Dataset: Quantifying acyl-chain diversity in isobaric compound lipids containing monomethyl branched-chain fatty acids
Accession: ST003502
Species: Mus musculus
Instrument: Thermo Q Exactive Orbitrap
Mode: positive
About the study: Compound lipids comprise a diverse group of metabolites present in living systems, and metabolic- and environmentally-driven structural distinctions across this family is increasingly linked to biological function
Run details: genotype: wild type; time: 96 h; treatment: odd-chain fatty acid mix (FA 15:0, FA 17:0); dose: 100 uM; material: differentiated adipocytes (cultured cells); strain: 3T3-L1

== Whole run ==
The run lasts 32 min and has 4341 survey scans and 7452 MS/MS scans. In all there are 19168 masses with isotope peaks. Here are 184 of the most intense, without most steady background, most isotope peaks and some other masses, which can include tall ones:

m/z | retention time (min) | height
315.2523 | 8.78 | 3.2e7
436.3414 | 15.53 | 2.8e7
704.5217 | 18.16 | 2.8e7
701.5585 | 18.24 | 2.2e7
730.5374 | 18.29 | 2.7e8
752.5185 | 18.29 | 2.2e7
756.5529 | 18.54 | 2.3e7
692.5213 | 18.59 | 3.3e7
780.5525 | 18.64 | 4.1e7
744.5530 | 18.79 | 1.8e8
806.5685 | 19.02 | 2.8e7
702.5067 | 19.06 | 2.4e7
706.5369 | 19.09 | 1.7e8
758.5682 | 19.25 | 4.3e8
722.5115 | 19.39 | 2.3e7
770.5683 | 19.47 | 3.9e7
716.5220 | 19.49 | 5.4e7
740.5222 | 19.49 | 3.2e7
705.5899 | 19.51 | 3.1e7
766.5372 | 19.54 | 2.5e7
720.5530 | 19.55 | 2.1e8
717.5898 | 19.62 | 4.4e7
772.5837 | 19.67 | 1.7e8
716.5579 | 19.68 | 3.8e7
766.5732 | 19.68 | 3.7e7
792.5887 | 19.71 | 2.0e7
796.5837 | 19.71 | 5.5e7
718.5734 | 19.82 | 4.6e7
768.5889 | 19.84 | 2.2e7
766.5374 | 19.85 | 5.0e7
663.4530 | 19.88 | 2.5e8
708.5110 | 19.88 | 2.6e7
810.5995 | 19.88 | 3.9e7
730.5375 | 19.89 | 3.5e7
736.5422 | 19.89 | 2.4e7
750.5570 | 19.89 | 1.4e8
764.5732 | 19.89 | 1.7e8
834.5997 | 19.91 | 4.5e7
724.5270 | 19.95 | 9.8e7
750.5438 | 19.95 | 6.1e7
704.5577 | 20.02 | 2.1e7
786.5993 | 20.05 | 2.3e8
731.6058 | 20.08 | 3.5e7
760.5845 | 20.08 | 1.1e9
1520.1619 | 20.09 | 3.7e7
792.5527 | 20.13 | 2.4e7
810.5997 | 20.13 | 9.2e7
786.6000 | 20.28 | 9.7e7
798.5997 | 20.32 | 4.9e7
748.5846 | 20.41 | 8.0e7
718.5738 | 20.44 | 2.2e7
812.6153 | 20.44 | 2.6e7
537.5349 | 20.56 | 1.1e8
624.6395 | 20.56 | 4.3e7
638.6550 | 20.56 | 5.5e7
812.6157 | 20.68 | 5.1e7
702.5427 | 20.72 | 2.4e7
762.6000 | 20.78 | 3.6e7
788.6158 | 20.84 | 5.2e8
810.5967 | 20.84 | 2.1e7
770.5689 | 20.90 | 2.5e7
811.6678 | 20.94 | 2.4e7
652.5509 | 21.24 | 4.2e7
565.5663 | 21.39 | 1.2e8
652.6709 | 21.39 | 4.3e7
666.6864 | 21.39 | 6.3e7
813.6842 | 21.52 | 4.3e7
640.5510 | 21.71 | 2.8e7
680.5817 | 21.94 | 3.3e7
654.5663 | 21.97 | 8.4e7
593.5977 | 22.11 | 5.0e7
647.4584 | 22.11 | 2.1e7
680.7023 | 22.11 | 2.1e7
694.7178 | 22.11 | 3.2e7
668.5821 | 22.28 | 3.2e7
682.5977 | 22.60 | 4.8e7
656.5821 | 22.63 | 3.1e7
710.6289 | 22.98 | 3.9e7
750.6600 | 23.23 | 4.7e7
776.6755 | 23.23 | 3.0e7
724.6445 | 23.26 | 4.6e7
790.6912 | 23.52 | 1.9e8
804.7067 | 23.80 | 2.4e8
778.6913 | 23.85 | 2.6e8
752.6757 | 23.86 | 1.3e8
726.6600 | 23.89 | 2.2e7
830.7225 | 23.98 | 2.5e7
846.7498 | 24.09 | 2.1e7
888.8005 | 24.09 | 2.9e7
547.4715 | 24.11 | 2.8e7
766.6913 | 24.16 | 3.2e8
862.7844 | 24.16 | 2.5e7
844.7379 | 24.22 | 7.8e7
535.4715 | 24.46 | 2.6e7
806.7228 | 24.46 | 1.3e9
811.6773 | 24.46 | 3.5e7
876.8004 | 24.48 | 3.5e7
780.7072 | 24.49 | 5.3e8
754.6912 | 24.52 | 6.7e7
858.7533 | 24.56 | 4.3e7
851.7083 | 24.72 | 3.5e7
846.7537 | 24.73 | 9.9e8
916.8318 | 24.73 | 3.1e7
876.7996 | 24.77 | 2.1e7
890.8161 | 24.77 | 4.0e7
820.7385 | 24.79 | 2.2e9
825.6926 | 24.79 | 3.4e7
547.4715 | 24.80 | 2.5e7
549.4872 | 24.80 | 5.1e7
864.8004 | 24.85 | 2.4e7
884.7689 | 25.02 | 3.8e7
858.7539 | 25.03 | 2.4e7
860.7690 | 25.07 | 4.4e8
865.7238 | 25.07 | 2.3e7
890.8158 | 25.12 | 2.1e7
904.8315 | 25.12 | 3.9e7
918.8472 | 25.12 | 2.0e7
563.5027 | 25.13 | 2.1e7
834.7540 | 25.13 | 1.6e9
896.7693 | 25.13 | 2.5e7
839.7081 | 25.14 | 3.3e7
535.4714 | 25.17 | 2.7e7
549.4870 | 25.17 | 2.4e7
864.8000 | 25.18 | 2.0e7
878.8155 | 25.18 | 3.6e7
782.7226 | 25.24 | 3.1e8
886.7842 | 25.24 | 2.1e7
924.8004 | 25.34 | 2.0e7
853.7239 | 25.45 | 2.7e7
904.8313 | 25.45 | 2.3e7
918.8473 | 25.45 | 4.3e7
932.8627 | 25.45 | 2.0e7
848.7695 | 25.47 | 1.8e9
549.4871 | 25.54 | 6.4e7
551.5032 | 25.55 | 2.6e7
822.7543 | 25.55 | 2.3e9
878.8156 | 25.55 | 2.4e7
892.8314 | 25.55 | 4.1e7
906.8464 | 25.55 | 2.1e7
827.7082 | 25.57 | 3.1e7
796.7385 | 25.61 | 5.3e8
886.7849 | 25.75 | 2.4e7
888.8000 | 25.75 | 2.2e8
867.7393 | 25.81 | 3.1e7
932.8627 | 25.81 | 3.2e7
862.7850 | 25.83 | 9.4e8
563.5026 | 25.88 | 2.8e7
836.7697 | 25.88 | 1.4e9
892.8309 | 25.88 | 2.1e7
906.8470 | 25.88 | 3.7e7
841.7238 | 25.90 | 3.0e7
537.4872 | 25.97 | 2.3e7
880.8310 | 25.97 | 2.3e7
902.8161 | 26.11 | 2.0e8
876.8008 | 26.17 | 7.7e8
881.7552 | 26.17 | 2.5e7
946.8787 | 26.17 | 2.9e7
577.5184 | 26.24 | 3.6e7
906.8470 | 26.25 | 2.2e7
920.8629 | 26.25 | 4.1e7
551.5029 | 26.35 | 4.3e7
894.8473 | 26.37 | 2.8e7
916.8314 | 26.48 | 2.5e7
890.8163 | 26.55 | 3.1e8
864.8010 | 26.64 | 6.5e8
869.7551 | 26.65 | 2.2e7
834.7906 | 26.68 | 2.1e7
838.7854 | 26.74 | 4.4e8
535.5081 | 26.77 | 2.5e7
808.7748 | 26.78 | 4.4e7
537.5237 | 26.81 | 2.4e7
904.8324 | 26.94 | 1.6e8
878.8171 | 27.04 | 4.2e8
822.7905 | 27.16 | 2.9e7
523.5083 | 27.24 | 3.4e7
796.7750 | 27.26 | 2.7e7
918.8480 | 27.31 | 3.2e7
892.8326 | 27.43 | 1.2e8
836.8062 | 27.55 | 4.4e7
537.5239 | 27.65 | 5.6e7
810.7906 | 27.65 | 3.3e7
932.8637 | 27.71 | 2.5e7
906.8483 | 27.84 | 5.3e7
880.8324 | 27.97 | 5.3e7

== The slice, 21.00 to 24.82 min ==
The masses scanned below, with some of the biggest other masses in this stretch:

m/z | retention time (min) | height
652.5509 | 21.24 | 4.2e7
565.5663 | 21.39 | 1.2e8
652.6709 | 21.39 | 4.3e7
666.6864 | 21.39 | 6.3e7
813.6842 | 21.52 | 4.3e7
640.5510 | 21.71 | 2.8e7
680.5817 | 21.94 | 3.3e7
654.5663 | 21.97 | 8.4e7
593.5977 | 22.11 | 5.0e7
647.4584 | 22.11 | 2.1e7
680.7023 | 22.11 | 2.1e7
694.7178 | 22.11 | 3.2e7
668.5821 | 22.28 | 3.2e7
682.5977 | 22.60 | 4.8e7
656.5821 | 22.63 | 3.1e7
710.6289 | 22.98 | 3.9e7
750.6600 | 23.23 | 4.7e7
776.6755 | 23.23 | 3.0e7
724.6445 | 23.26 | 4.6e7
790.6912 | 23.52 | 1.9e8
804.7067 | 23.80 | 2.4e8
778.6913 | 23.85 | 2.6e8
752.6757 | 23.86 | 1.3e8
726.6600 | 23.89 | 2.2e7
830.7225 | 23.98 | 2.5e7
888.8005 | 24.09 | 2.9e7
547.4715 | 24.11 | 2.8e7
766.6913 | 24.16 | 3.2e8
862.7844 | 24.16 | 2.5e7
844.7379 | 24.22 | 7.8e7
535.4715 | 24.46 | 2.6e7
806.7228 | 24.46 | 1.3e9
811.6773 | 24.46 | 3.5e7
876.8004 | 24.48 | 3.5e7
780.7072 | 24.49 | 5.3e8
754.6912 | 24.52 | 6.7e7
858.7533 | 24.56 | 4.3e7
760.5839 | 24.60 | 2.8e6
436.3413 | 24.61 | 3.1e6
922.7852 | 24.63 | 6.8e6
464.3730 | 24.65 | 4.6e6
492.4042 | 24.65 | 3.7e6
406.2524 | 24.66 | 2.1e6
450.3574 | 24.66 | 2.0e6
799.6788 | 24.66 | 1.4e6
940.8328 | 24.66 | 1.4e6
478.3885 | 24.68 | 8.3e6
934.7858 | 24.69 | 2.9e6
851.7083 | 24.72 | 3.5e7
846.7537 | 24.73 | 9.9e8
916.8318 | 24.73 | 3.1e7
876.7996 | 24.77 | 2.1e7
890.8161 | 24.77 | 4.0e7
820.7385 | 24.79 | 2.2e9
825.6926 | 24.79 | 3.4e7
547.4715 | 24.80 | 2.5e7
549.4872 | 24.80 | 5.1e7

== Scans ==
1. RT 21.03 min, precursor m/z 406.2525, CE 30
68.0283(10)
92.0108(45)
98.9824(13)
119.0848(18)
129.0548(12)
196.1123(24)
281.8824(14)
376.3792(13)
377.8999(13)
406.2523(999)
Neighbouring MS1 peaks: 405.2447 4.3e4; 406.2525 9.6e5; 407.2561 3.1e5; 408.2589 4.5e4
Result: Ion formula C30H32N+; adduct and structure open. This scan alone may not settle the call.

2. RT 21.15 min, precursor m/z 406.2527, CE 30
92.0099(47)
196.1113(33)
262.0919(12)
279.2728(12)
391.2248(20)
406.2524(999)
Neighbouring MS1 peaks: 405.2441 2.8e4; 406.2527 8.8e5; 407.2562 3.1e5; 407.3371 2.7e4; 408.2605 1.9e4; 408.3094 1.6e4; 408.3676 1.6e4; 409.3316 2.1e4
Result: Best ion formula, uncertain: C30H32N+.

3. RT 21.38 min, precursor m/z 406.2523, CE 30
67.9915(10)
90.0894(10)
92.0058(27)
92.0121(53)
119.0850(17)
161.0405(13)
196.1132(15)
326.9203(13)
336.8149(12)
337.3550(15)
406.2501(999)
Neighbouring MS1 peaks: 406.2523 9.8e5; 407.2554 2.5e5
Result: Ion formula C30H32N+; adduct and structure open. This scan alone may not settle the call.

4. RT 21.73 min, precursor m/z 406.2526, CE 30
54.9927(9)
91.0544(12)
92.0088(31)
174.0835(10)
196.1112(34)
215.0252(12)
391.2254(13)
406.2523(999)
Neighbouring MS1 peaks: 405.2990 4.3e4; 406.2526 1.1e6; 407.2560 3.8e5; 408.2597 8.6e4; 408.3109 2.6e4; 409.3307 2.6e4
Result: [M+H]+ of C30H31N, probably diAMS, CC(C)(c1ccccc1)c1ccc(Nc2ccc(C(C)(C)c3ccccc3)cc2)cc1.

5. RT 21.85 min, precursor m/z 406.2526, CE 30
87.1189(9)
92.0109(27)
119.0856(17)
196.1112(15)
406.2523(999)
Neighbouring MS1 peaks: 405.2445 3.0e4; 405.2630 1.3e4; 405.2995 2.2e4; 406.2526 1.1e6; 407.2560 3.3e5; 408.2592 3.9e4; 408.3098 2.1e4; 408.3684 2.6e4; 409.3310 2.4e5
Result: Best ion formula, uncertain: C30H32N+.

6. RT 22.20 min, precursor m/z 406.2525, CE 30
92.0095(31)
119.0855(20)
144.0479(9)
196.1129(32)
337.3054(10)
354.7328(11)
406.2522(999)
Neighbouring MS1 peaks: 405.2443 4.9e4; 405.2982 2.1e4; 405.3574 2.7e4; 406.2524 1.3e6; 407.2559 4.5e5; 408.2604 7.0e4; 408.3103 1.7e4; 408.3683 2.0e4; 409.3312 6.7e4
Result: Ion formula C30H32N+; adduct and structure open. This scan alone may not settle the call.

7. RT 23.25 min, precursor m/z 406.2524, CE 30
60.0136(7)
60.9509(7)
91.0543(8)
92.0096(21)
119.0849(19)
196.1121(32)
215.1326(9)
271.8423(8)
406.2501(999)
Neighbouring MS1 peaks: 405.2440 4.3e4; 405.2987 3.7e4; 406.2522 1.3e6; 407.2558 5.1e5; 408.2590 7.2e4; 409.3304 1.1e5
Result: [M+H]+ of C30H31N; best candidate, uncertain: diAMS, CC(C)(c1ccccc1)c1ccc(Nc2ccc(C(C)(C)c3ccccc3)cc2)cc1. This scan alone may not settle the call.
Annotated peaks: 406.2501 = C30H32N+ precursor | 196.1121 = C14H14N+ | 119.0849 = C9H11+ | 91.0543 = C7H7+
Candidates for C30H31N [M+H]+, with the chance of each: diAMS, CC(C)(c1ccccc1)c1ccc(Nc2ccc(C(C)(C)c3ccccc3)cc2)cc1 0.61 | 3-methyl-N,N-bis(4-methylphenyl)-4-(3-phenylpropyl)aniline, Cc1ccc(N(c2ccc(C)cc2)c2ccc(CCCc3ccccc3)c(C)c2)cc1 0.07 | CC(C)(c1ccccc1)c1ccc(Nc2cccc(C(C)(C)c3ccccc3)c2)cc1 0.04 | not listed 0.28

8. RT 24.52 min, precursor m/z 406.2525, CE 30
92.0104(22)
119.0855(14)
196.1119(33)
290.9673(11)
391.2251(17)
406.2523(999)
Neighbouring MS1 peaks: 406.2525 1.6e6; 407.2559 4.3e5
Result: [M+H]+ of C30H31N; best candidate, uncertain: diAMS, CC(C)(c1ccccc1)c1ccc(Nc2ccc(C(C)(C)c3ccccc3)cc2)cc1.

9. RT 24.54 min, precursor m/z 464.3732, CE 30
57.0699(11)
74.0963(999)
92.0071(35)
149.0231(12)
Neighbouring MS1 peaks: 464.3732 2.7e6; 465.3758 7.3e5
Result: Best ion formula, uncertain: C28H50NO4+.
Annotated peaks: 74.0963 = C4H12N+

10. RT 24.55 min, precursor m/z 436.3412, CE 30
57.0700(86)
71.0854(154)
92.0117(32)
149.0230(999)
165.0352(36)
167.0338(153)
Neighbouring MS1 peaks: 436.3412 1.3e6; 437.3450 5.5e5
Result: C26H46NO4+; most likely C26H42O4 as [M+NH4]+. No structure assigned.
Annotated peaks: 167.0338 = C8H7O4+ | 149.0230 = C8H5O3+ | 71.0854 = C5H11+ | 57.0700 = C4H9+
Candidates for C26H42O4 [M+NH4]+, with the chance of each: Dinonyl phthalate, CCCCCCCCCOC(=O)c1ccccc1C(=O)OCCCCCCCCC 0.11 | Octyl decyl phthalate, CCCCCCCCCCOC(=O)c1ccccc1C(=O)OCCCCCCCC 0.05 | 1-O-heptyl 2-O-undecyl benzene-1,2-dicarboxylate, CCCCCCCCCCCOC(=O)c1ccccc1C(=O)OCCCCCCC 0.04 | bis(2-ethylheptyl) benzene-1,2-dicarboxylate, CCCCCC(CC)COC(=O)c1ccccc1C(=O)OCC(CC)CCCCC 0.03 | not listed 0.77

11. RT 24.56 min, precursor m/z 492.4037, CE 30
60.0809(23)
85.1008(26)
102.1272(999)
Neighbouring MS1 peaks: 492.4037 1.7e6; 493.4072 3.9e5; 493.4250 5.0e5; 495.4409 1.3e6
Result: Best ion formula, uncertain: C30H54NO4+.

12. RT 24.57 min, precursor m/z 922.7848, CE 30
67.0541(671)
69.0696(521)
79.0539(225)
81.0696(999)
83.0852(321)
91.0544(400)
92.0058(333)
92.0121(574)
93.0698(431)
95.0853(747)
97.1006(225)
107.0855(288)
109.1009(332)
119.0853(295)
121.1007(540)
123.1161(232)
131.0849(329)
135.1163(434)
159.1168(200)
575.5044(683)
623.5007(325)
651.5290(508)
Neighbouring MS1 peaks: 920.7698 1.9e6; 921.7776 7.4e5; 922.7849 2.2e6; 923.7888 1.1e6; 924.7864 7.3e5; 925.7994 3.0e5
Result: Best ion formula, uncertain: C59H104NO6+.
Annotated peaks: 623.5007 = C41H67O4+ | 575.5044 = C40H65NO+• | 159.1168 = C12H15+ | 135.1163 = C10H15+ | 131.0849 = C10H11+ | 123.1161 = C9H15+ | 121.1007 = C9H13+ | 119.0853 = C9H11+ | 109.1009 = C8H13+ | 107.0855 = C8H11+ | 97.1006 = C7H13+ | 95.0853 = C7H11+ | 93.0698 = C7H9+ | 91.0544 = C7H7+ | 83.0852 = C6H11+ | 81.0696 = C6H9+ | 79.0539 = C6H7+ | 69.0696 = C5H9+ | 67.0541 = C5H7+

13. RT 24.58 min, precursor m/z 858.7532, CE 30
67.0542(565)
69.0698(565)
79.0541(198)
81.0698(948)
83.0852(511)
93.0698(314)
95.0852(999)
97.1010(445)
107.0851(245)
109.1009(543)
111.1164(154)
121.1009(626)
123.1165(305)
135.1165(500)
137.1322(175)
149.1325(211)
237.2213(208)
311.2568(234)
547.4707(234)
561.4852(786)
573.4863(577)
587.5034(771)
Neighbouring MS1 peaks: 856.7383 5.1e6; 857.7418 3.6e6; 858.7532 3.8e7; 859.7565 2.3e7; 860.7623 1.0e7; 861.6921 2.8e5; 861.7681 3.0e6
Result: triacylglycerol; TG 51:4; C54H96O6; [M+NH4]+.
Annotated peaks: 587.5034 = C38H67O4+ | 573.4863 = C37H65O4+ | 561.4852 = C36H65O4+ | 547.4707 = C35H63O4+ | 311.2568 = C19H35O3+ | 237.2213 = C16H29O+ | 149.1325 = C11H17+ | 137.1322 = C10H17+ | 135.1165 = C10H15+ | 123.1165 = C9H15+ | 121.1009 = C9H13+ | 111.1164 = C8H15+ | 109.1009 = C8H13+ | 107.0851 = C8H11+ | 97.1010 = C7H13+ | 95.0852 = C7H11+ | 93.0698 = C7H9+ | 83.0852 = C6H11+ | 81.0698 = C6H9+ | 79.0541 = C6H7+ | 69.0698 = C5H9+ | 67.0542 = C5H7+

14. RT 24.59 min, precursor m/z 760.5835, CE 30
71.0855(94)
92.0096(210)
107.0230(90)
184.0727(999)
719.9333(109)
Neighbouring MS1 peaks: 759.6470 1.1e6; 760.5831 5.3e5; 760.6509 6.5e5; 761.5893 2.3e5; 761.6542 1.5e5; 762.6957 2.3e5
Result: Likely the lipid PC 34:1 (C42H82NO8P, [M+H]+). The spectrum may be mixed.
Annotated peaks: 184.0727 = C5H15NO4P+ | 71.0855 = C5H11+

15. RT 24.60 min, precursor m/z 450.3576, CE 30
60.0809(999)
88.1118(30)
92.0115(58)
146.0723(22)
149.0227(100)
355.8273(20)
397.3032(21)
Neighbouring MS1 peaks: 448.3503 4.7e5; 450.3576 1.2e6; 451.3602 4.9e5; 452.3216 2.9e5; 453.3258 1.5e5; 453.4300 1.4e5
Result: Ion formula C27H48NO4+; adduct and structure open. This scan alone may not settle the call.
Annotated peaks: 149.0227 = C8H5O3+ | 60.0809 = C3H10N+

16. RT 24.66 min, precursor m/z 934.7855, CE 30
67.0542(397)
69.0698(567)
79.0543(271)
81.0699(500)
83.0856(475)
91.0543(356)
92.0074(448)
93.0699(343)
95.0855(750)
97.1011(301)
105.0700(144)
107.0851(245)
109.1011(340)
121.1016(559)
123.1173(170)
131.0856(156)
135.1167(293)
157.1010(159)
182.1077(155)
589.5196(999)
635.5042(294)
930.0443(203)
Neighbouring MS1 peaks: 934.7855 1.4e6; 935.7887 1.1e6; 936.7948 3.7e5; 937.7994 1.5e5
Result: Ion formula C60H104NO6+; adduct and structure open. Class: Glycerolipids.
Annotated peaks: 182.1077 = C14H14+• | 157.1010 = C12H13+ | 135.1167 = C10H15+ | 131.0856 = C10H11+ | 123.1173 = C9H15+ | 121.1016 = C9H13+ | 109.1011 = C8H13+ | 107.0851 = C8H11+ | 105.0700 = C8H9+ | 97.1011 = C7H13+ | 95.0855 = C7H11+ | 93.0699 = C7H9+ | 91.0543 = C7H7+ | 83.0856 = C6H11+ | 81.0699 = C6H9+ | 79.0543 = C6H7+ | 69.0698 = C5H9+ | 67.0542 = C5H7+

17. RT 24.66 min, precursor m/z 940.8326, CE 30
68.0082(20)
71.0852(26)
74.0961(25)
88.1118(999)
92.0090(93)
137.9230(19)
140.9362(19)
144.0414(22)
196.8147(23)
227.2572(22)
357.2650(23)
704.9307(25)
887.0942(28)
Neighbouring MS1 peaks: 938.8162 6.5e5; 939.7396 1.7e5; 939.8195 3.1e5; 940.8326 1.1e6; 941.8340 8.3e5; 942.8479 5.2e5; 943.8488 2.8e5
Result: Best ion formula, uncertain: C60H110NO6+.

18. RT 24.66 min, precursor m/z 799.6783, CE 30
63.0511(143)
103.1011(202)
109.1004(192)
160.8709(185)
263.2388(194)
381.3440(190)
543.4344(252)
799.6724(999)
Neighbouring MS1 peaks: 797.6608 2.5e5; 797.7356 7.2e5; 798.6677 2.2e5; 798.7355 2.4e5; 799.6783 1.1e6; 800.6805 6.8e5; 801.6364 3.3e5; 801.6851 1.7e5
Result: Best ion formula, uncertain: C49H92NaO6+. This scan alone may not settle the call.

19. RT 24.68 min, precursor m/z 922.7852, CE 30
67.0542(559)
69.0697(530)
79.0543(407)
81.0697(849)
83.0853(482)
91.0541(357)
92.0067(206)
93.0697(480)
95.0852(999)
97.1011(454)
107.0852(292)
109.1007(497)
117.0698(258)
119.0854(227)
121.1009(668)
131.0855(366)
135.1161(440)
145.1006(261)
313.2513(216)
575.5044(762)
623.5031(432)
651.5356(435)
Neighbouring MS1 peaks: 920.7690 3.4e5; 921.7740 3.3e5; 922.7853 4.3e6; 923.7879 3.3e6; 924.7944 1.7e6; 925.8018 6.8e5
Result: Ion formula C59H104NO6+; adduct and structure open. Class: Glycerolipids.
Annotated peaks: 623.5031 = C41H67O4+ | 575.5044 = C40H65NO+• | 313.2513 = C22H33O+ | 145.1006 = C11H13+ | 135.1161 = C10H15+ | 131.0855 = C10H11+ | 121.1009 = C9H13+ | 119.0854 = C9H11+ | 117.0698 = C9H9+ | 109.1007 = C8H13+ | 107.0852 = C8H11+ | 97.1011 = C7H13+ | 95.0852 = C7H11+ | 93.0697 = C7H9+ | 91.0541 = C7H7+ | 83.0853 = C6H11+ | 81.0697 = C6H9+ | 79.0543 = C6H7+ | 69.0697 = C5H9+ | 67.0542 = C5H7+

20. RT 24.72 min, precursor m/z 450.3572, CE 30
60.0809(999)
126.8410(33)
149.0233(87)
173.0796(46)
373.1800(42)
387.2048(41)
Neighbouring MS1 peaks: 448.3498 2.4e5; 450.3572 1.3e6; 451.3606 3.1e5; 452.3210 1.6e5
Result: Best ion formula, uncertain: C27H48NO4+.
Annotated peaks: 173.0796 = C8H13O4+ | 149.0233 = C8H5O3+ | 60.0809 = C3H10N+

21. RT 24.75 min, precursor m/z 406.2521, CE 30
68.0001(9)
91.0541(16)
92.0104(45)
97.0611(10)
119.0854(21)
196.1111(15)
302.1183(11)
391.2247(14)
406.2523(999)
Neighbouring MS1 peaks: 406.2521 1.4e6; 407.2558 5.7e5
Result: Ion formula C30H32N+; adduct and structure open. This scan alone may not settle the call.

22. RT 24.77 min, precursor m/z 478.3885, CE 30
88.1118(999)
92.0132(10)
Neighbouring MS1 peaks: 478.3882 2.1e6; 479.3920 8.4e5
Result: Ion formula C29H52NO4+; adduct and structure open. Class: Steroids and steroid derivatives.
Annotated peaks: 88.1118 = C5H14N+

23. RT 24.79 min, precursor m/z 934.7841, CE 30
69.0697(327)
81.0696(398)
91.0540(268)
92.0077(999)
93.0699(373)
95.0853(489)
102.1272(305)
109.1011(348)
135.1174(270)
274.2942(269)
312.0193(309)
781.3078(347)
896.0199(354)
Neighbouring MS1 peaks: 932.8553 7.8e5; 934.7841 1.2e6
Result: Ion formula C60H104NO6+; adduct and structure open. Class: Glycerolipids.
Annotated peaks: 135.1174 = C10H15+ | 109.1011 = C8H13+ | 95.0853 = C7H11+ | 93.0699 = C7H9+ | 91.0540 = C7H7+ | 81.0696 = C6H9+ | 69.0697 = C5H9+

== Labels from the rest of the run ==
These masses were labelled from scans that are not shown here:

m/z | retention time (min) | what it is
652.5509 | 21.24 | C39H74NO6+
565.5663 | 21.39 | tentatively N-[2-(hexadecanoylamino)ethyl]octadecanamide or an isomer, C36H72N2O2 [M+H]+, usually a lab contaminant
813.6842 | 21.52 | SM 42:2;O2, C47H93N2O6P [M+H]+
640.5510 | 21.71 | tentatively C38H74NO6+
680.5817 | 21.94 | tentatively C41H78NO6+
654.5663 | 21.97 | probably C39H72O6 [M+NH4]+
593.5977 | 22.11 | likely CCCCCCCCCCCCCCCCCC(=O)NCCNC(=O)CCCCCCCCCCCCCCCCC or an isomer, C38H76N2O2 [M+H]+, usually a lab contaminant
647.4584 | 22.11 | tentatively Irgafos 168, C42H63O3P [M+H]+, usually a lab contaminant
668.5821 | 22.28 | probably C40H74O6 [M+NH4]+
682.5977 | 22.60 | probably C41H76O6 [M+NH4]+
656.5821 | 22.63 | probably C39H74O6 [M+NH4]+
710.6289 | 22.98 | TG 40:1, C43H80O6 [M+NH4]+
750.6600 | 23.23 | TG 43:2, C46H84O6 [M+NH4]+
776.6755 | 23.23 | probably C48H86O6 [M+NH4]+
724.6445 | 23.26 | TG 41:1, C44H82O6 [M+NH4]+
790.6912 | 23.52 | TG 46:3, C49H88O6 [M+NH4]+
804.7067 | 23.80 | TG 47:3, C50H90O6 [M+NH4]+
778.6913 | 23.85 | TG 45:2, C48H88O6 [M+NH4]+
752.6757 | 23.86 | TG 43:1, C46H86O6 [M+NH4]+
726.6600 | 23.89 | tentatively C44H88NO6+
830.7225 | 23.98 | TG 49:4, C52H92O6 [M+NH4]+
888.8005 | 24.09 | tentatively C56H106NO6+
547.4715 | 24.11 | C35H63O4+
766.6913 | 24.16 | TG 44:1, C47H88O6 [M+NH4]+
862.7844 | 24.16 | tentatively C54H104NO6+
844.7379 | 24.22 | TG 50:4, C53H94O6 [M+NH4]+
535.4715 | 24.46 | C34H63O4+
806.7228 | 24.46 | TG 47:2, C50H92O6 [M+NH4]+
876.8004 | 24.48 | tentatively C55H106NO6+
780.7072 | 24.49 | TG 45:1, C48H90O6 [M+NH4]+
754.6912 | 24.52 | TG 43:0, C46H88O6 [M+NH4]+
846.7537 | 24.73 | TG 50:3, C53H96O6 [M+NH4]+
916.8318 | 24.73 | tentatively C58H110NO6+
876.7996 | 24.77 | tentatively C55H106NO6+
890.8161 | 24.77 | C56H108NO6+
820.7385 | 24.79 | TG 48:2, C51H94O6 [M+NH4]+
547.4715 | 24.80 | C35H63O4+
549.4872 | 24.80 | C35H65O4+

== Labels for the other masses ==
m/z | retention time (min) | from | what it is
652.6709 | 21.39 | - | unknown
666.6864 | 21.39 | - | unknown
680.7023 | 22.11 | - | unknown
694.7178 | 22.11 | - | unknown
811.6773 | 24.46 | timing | probably [M+Na]+ of the molecule that gives 806.7228 (TG 47:2)
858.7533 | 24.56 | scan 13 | TG 51:4, C54H96O6 [M+NH4]+
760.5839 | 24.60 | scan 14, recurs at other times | likely PC 34:1, C42H82NO8P [M+H]+ (the spectrum may be mixed) (perhaps background, or a peak's tail)
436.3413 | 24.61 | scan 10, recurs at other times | probably C26H42O4 [M+NH4]+ (perhaps background, or a peak's tail)
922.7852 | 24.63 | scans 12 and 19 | tentatively C59H104NO6+
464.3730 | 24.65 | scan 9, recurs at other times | tentatively C28H50NO4+ (perhaps background, or a peak's tail)
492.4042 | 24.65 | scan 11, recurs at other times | tentatively C30H54NO4+ (perhaps background, or a peak's tail)
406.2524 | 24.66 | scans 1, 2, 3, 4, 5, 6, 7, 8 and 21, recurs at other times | likely diAMS, C30H31N [M+H]+, usually a lab contaminant (perhaps background, or a peak's tail)
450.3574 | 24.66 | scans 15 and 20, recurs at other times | probably C27H48NO4+ (perhaps background, or a peak's tail)
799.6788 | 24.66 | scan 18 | tentatively C49H92NaO6+
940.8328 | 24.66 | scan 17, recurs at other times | tentatively C60H110NO6+ (perhaps background, or a peak's tail)
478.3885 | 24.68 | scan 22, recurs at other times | C29H52NO4+ (perhaps background, or a peak's tail)
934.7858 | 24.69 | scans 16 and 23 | C60H104NO6+
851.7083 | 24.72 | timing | probably [M+Na]+ of the molecule that gives 846.7537 (TG 50:3)
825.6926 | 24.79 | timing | probably [M+Na]+ of the molecule that gives 820.7385 (TG 48:2)

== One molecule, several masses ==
- At 24.46 min, 2 masses probably come from one molecule, TG 47:2 (C50H92O6): 806.7228 [M+NH4]+ and 811.6773 [M+Na]+.
- At 24.73 min, 2 masses probably come from one molecule, TG 50:3 (C53H96O6): 846.7537 [M+NH4]+ and 851.7083 [M+Na]+.
- At 24.79 min, 2 masses probably come from one molecule, TG 48:2 (C51H94O6): 820.7385 [M+NH4]+ and 825.6926 [M+Na]+.